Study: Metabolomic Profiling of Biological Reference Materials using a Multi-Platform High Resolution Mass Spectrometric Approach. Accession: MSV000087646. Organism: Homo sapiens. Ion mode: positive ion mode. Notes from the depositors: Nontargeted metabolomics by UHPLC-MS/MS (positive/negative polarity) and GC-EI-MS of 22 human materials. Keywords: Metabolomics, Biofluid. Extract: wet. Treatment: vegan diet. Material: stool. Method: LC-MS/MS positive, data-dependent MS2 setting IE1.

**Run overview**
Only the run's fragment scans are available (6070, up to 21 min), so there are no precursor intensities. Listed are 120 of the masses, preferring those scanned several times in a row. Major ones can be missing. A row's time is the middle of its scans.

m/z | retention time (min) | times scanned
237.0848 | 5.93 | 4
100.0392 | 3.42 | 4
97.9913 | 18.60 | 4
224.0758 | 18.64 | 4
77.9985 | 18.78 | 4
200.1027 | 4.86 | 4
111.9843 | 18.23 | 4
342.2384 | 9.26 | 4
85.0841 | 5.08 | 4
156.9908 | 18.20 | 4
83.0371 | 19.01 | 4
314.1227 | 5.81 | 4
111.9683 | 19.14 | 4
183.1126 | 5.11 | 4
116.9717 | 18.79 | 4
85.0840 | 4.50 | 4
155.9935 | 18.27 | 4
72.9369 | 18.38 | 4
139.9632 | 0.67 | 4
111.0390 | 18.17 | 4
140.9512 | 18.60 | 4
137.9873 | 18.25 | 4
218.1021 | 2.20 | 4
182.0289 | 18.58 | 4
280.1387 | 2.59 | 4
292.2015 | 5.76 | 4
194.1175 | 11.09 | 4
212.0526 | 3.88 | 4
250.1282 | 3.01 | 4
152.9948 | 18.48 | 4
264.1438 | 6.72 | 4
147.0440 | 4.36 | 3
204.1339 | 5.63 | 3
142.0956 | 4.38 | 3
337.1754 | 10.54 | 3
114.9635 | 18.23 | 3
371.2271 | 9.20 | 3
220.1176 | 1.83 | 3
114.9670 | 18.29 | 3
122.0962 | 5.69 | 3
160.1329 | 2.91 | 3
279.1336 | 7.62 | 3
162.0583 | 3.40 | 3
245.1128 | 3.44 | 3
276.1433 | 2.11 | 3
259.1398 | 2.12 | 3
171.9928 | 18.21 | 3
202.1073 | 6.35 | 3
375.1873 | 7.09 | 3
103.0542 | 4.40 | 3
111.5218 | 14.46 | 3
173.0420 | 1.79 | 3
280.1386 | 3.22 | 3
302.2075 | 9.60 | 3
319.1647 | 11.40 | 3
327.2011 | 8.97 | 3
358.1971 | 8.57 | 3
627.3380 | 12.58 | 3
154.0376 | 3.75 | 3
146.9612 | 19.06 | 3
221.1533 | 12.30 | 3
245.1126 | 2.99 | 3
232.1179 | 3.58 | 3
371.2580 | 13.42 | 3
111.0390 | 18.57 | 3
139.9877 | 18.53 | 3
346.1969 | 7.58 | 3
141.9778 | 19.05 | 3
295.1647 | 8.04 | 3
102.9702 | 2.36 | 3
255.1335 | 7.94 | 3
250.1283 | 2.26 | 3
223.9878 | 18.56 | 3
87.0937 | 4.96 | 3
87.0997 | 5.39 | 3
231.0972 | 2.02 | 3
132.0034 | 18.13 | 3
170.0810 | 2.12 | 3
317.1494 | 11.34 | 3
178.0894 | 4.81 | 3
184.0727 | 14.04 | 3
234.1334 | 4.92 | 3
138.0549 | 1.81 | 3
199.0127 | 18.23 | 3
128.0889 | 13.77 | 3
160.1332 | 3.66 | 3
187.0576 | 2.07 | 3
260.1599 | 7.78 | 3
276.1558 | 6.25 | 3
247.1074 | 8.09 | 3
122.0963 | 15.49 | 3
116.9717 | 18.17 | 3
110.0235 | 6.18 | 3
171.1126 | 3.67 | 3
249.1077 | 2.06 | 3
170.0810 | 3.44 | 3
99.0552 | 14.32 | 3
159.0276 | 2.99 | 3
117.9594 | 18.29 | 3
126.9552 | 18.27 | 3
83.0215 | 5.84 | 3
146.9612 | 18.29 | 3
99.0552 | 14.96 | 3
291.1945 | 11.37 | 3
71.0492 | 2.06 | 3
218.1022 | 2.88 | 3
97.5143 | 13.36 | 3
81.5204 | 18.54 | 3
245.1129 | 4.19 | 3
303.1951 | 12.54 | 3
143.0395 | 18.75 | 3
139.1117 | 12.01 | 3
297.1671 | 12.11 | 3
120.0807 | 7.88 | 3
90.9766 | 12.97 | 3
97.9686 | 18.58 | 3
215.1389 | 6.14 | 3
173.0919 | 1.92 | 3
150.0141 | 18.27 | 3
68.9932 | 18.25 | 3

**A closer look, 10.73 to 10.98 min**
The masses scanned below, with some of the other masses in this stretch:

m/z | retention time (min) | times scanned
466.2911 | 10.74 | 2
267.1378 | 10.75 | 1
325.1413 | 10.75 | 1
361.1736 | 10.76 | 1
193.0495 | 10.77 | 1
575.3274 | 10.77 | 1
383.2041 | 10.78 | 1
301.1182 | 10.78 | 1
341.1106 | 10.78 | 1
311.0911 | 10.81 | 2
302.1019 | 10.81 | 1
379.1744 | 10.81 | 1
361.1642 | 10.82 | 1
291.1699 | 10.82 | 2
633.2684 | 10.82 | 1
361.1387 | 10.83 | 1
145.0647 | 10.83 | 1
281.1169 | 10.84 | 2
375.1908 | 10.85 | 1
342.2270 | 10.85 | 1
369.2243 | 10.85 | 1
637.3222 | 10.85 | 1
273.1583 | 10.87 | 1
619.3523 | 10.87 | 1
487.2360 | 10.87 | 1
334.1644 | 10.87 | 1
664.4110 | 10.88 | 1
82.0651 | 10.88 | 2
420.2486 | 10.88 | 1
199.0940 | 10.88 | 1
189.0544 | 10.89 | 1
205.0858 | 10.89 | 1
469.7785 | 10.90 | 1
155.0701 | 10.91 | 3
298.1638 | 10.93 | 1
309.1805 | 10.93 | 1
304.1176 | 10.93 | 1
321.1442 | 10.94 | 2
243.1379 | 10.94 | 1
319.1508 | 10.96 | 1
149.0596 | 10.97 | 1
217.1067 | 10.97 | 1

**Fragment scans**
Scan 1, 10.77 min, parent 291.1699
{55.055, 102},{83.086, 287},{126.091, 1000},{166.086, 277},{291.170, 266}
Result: Ion formula probably C16H23N2O3+.
Peak assignments: 55.055 C4H7+ | 83.086 C6H11+ | 126.091 C7H12NO+ | 166.086 C9H12NO2+ | 291.170 precursor

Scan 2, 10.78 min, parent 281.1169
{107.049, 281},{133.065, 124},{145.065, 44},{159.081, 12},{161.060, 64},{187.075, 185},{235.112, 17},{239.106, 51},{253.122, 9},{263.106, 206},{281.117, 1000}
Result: Ion formula C18H17O3+; adduct and structure open.
Peak assignments: 107.049 C7H7O+ | 133.065 C9H9O+ | 145.065 C10H9O+ | 159.081 C11H11O+ | 161.060 C10H9O2+ | 187.075 C12H11O2+ (loss of C6H6O) | 235.112 C17H15O+ (loss of CH2O2) | 239.106 C16H15O2+ (loss of C2H2O) | 263.106 C18H15O2+ (loss of H2O) | 281.117 precursor

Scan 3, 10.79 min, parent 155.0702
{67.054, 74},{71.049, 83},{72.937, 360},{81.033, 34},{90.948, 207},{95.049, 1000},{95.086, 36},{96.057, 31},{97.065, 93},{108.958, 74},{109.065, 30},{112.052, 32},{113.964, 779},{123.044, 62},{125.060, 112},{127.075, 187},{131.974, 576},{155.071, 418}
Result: Ion formula C8H11O3+; adduct and structure open. Much of the strong signal is not assigned to this ion.

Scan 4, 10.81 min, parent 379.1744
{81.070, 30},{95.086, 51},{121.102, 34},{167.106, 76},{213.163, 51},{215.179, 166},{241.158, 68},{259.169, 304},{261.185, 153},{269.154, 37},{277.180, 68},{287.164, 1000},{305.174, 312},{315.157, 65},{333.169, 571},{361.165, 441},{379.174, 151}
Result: C20H27O7+; most likely C20H26O7 as [M+H]+. No structure assigned.
Candidates for C20H26O7 [M+H]+, with the chance of each: 0.08 gibberellin A17, C=C1CC23CC1(O)CCC2C1(C(=O)O)CCCC(C)(C(=O)O)C1C3C(=O)O | 0.08 Viburspiran, CCCCCC1C2C(=O)OC(=O)C23CCC12C(=O)OC(=O)C2CC(C)C3O | 0.84 none of these
Peak assignments: 95.086 C7H11+ | 167.106 C10H15O2+ | 213.163 C16H21+ | 215.179 C16H23+ | 241.158 C17H21O+ | 259.169 C17H23O2+ | 261.185 C17H25O2+ | 277.180 C17H25O3+ | 287.164 C18H23O3+ (loss of C2H4O4) | 305.174 C18H25O4+ (loss of C2H2O3) | 333.169 C19H25O5+ (loss of CH2O2) | 361.165 C20H25O6+ (loss of H2O) | 379.174 precursor

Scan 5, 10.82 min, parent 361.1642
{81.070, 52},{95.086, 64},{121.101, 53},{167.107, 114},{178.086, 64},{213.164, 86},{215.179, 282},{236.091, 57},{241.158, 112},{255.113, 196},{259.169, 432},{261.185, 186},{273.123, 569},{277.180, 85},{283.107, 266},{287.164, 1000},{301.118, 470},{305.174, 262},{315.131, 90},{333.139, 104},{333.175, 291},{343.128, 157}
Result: Comes out with scan 4, and together they fit one molecule, C20H26O7, as [M+H]+ there and [M+H-H2O]+ here. The ion is then C20H25O6+.
Peak assignments: 81.070 C6H9+ | 95.086 C7H11+ | 121.101 C9H13+ | 167.107 C10H15O2+ | 213.164 C16H21+ | 215.179 C16H23+ | 241.158 C17H21O+ | 259.169 C17H23O2+ | 261.185 C17H25O2+ (loss of C3O4) | 277.180 C17H25O3+ (loss of C3O3) | 287.164 C18H23O3+ (loss of C2H2O3) | 305.174 C18H25O4+ (loss of C2O2)

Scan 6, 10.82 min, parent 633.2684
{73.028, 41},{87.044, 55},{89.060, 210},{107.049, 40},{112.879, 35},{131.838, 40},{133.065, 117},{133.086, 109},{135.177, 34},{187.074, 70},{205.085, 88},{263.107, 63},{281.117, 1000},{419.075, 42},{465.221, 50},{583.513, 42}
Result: Ion formula probably C36H41O10+. Another ion of the same compound would help confirm this.
Peak assignments: 73.028 C3H5O2+ | 87.044 C4H7O2+ | 107.049 C7H7O+ | 133.065 C9H9O+ | 187.074 C12H11O2+ | 205.085 C12H13O3+ | 263.107 C18H15O2+ | 281.117 C18H17O3+ | 419.075 C23H15O8+ | 465.221 C35H29O+

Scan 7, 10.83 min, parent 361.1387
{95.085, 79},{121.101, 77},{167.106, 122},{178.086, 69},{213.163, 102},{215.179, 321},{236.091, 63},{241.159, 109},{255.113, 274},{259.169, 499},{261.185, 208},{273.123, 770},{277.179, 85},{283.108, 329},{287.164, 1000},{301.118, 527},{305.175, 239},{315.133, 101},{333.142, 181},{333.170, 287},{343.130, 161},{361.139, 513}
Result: Ion formula C18H21N2O6+; adduct and structure open. A better scan would help confirm this.

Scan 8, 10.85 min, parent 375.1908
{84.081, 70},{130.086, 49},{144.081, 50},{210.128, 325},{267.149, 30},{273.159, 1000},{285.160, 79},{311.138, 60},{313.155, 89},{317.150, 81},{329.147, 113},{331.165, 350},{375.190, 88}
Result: C20H27N2O5+; most likely C20H26N2O5 as [M+H]+. No structure assigned.
Peak assignments: 84.081 C5H10N+ | 130.086 C6H12NO2+ | 144.081 C10H10N+ | 210.128 C15H16N+ | 273.159 C16H21N2O2+ | 285.160 C17H21N2O2+ (loss of C3H6O3) | 311.138 C18H19N2O3+ | 313.155 C18H21N2O3+ (loss of C2H6O2) | 317.150 C17H21N2O4+ (loss of C3H6O) | 331.165 C18H23N2O4+ (loss of C2H4O) | 375.190 precursor

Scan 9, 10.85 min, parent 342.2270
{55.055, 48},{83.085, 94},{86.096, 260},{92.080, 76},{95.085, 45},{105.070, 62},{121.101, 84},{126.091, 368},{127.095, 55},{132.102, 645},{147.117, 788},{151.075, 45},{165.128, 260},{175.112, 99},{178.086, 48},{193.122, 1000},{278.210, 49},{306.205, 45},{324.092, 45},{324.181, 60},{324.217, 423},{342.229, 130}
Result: C18H32NO5+; most likely C18H31NO5 as [M+H]+. No structure assigned. Class: Carboxylic acids and derivatives.
Peak assignments: 55.055 C4H7+ | 83.085 C6H11+ | 86.096 C5H12N+ | 95.085 C7H11+ | 105.070 C8H9+ | 121.101 C9H13+ | 126.091 C7H12NO+ | 132.102 C6H14NO2+ | 147.117 C11H15+ | 151.075 C9H11O2+ | 165.128 C11H17O+ | 175.112 C12H15O+ | 178.086 C10H12NO2+ | 193.122 C12H17O2+ | 278.210 C17H28NO2+ (loss of CH2O2 + H2O) | 306.205 C18H28NO3+ (loss of 2 H2O) | 324.217 C18H30NO4+ (loss of H2O) | 342.229 precursor

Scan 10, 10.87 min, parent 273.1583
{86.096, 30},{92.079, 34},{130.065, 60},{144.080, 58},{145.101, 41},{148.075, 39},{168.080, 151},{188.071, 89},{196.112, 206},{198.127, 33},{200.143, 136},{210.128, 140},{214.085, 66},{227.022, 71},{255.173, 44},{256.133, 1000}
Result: Mass differences fit NH3 to 256.133. By mass alone: 130.065 C9H8N+. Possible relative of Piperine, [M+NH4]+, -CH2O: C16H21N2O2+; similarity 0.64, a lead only.

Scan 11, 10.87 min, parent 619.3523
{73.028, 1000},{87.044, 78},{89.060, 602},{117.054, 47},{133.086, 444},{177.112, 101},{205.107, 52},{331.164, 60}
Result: Ion formula C27H55O15+; adduct and structure open. Class: Carboxylic acids and derivatives.
Peak assignments: 73.028 C3H5O2+ | 87.044 C4H7O2+ | 89.060 C4H9O2+ | 117.054 C5H9O3+ | 133.086 C6H13O3+ | 177.112 C8H17O4+ | 205.107 C9H17O5+

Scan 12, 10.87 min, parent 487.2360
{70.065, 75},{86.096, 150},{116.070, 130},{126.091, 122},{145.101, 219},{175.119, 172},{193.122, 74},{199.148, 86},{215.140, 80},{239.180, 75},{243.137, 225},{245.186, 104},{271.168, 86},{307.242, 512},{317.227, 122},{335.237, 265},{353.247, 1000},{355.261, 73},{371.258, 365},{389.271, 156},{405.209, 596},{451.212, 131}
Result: By mass alone: 145.101 C11H13+, 126.091 C7H12NO+, 116.070 C5H10NO2+, 86.096 C5H12N+, 70.065 C4H8N+. Candidate ion formulas, none certain: C25H35N4O4S+, score 0.11.

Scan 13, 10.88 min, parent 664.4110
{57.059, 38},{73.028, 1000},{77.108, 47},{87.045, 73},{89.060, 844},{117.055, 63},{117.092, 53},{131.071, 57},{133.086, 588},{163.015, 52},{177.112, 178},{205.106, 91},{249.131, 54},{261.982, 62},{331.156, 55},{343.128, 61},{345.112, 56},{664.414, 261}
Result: C29H62NO15+; most likely C29H58O15 as [M+NH4]+. No structure assigned.
Candidates for C29H58O15 [M+NH4]+, with the chance of each: 0.14 CCOC(=O)CCOCCOCCOCCOCCOCCOCCOCCOCCOCCOCCOCCOCCO | 0.07 CC1(C)OCC(COCOCCOCCOCCOCCOCCOCCOCCOCCOCCOCCOCCO)O1 | 0.04 OCCOCCOCCOCCOCCOCCOCCOCCOCCOCCOCCOCCOCCOCC1CO1 | 0.75 none of these
Peak assignments: 73.028 C3H5O2+ | 87.045 C4H7O2+ | 89.060 C4H9O2+ | 117.055 C5H9O3+ | 117.092 C6H13O2+ | 131.071 C6H11O3+ | 133.086 C6H13O3+ | 177.112 C8H17O4+ | 664.414 precursor

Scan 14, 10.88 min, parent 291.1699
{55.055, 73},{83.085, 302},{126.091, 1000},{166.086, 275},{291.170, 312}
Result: Ion formula probably C16H23N2O3+.
Peak assignments: 55.055 C4H7+ | 83.085 C6H11+ | 126.091 C7H12NO+ | 166.086 C9H12NO2+ | 291.170 precursor

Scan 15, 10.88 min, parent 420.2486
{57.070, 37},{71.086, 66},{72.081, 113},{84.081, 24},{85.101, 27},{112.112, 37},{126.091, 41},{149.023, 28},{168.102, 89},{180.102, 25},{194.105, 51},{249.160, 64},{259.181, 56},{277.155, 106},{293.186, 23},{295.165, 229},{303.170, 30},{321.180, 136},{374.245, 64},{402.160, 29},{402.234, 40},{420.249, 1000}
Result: Ion formula C22H34N3O5+; adduct and structure open.
Peak assignments: 57.070 C4H9+ | 71.086 C5H11+ | 72.081 C4H10N+ | 84.081 C5H10N+ | 85.101 C6H13+ | 112.112 C7H14N+ | 126.091 C7H12NO+ | 149.023 C8H5O3+ | 168.102 C9H14NO2+ | 180.102 C10H14NO2+ | 194.105 C10H14N2O2+• | 249.160 C14H21N2O2+ | 259.181 C16H23N2O+ | 277.155 C15H21N2O3+ | 293.186 C16H25N2O3+ | 295.165 C15H23N2O4+ | 303.170 C17H23N2O3+ | 321.180 C17H25N2O4+ (loss of C5H9NO) | 420.249 precursor

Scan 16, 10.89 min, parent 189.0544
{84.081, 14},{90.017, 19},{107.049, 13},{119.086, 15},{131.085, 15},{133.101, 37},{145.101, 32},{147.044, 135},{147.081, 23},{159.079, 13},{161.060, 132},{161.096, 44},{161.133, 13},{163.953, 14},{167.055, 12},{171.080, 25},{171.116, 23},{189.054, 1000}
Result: Mass differences fit CO to 161.060, C2H2O to 147.044. By mass alone: 107.049 C7H7O+, 84.081 C5H10N+.

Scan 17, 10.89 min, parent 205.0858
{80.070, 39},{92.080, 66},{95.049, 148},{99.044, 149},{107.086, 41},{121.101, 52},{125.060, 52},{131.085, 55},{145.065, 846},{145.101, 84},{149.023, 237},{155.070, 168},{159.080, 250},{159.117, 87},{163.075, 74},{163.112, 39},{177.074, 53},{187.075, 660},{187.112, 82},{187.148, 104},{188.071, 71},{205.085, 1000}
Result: Ion formula C12H13O3+; adduct and structure open.
Peak assignments: 95.049 C6H7O+ | 99.044 C5H7O2+ | 107.086 C8H11+ (loss of C4H2O3) | 121.101 C9H13+ (loss of C3O3) | 125.060 C7H9O2+ (loss of C5H4O) | 131.085 C10H11+ (loss of C2H2O3) | 145.065 C10H9O+ (loss of C2H4O2) | 149.023 C8H5O3+ (loss of C4H8) | 155.070 C8H11O3+ (loss of C4H2) | 159.080 C11H11O+ (loss of CH2O2) | 163.075 C10H11O2+ (loss of C2H2O) | 187.075 C12H11O2+ (loss of H2O) | 205.085 precursor

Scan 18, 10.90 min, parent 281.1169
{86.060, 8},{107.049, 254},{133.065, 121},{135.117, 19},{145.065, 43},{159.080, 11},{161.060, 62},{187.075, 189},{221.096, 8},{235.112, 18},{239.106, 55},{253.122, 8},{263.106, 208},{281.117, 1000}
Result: Ion formula C18H17O3+; adduct and structure open.
Peak assignments: 107.049 C7H7O+ | 133.065 C9H9O+ | 145.065 C10H9O+ | 159.080 C11H11O+ | 161.060 C10H9O2+ | 187.075 C12H11O2+ (loss of C6H6O) | 235.112 C17H15O+ (loss of CH2O2) | 239.106 C16H15O2+ (loss of C2H2O) | 263.106 C18H15O2+ (loss of H2O) | 281.117 precursor

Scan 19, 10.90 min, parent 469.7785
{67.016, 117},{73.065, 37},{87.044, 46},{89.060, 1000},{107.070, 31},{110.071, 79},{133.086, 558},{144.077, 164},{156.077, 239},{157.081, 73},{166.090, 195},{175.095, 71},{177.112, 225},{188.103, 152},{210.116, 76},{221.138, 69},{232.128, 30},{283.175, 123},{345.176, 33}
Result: By mass alone: 156.077 C6H10N3O2+, 144.077 C5H10N3O2+, 133.086 C6H13O3+, 110.071 C5H8N3+, 89.060 C4H9O2+.

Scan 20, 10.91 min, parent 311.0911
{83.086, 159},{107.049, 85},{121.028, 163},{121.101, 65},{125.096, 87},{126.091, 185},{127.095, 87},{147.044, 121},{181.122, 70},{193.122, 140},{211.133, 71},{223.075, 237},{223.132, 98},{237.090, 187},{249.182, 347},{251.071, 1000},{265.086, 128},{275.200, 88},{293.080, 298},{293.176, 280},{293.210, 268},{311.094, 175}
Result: Ion formula C18H15O5+; adduct and structure open.
Peak assignments: 107.049 C7H7O+ | 121.028 C7H5O2+ | 147.044 C9H7O2+ | 223.075 C15H11O2+ (loss of C3H4O3) | 237.090 C16H13O2+ (loss of C2H2O3) | 251.071 C16H11O3+ (loss of C2H4O2) | 265.086 C17H13O3+ (loss of CH2O2) | 293.080 C18H13O4+ (loss of H2O) | 311.094 precursor

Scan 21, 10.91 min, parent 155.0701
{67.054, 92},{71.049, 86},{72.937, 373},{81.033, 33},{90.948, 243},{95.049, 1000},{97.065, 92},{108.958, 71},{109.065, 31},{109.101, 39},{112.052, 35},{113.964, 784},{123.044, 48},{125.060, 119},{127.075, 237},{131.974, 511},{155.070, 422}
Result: Ion formula C8H11O3+; adduct and structure open. May be an in-source fragment. Much of the strong signal is not assigned to this ion.

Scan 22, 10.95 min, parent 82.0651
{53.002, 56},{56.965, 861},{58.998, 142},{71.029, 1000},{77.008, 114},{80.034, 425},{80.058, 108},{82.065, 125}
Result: Ion formula C5H8N+; adduct and structure open. Another ion of the same compound would help confirm this. Much of the strong signal is not assigned to this ion.

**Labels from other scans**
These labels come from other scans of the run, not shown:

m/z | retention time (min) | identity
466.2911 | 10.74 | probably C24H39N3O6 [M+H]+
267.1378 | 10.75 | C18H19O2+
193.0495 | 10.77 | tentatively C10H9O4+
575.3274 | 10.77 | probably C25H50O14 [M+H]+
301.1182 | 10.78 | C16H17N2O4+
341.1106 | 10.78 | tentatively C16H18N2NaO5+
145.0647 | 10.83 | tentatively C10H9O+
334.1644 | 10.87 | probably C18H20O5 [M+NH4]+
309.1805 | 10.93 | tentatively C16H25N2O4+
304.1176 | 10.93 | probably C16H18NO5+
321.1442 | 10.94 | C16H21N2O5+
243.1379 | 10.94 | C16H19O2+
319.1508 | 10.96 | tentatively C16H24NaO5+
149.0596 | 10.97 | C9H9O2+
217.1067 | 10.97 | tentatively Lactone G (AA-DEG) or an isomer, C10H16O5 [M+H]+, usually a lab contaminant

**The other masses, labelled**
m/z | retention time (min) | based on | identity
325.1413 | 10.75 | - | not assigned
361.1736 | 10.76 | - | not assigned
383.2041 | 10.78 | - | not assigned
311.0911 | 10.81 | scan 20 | C18H15O5+
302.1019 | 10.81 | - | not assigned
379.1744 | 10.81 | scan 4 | probably C20H26O7 [M+H]+
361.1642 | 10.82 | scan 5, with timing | probably [M+H-H2O]+ of the molecule that gives 379.1744 (C20H26O7)
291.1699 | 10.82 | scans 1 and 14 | tentatively C16H23N2O3+
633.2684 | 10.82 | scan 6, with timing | probably [2M+H]+ of the molecule that gives 334.1644 (C18H20O5)
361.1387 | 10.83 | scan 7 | probably C18H21N2O6+
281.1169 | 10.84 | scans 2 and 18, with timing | probably [M+H-2H2O]+ of the molecule that gives 334.1644 (C18H20O5)
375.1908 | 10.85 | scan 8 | probably C20H26N2O5 [M+H]+
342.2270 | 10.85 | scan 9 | probably C18H31NO5 [M+H]+
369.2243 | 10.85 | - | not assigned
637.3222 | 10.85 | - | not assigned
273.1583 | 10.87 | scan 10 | not assigned
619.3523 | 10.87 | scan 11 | C27H55O15+
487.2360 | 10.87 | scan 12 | not assigned
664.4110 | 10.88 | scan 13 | probably C29H58O15 [M+NH4]+
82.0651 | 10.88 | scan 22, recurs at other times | probably C5H8N+ (the spectrum may be mixed) (perhaps background, or a peak's tail)
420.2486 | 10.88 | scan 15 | C22H34N3O5+
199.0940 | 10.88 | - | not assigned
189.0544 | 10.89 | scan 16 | not assigned
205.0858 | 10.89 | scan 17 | C12H13O3+
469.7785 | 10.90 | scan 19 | not assigned
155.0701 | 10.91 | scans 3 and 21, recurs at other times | probably C8H11O3+ (the spectrum may be mixed) (perhaps background, or a peak's tail)
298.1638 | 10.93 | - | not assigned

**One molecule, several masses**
- At 10.81 min, 2 masses probably come from one molecule, C20H26O7: 379.1744 [M+H]+ and 361.1642 [M+H-H2O]+.
- At 10.87 min, 3 masses probably come from one molecule, C18H20O5: 334.1644 [M+NH4]+, 281.1169 [M+H-2H2O]+ and 633.2684 [2M+H]+.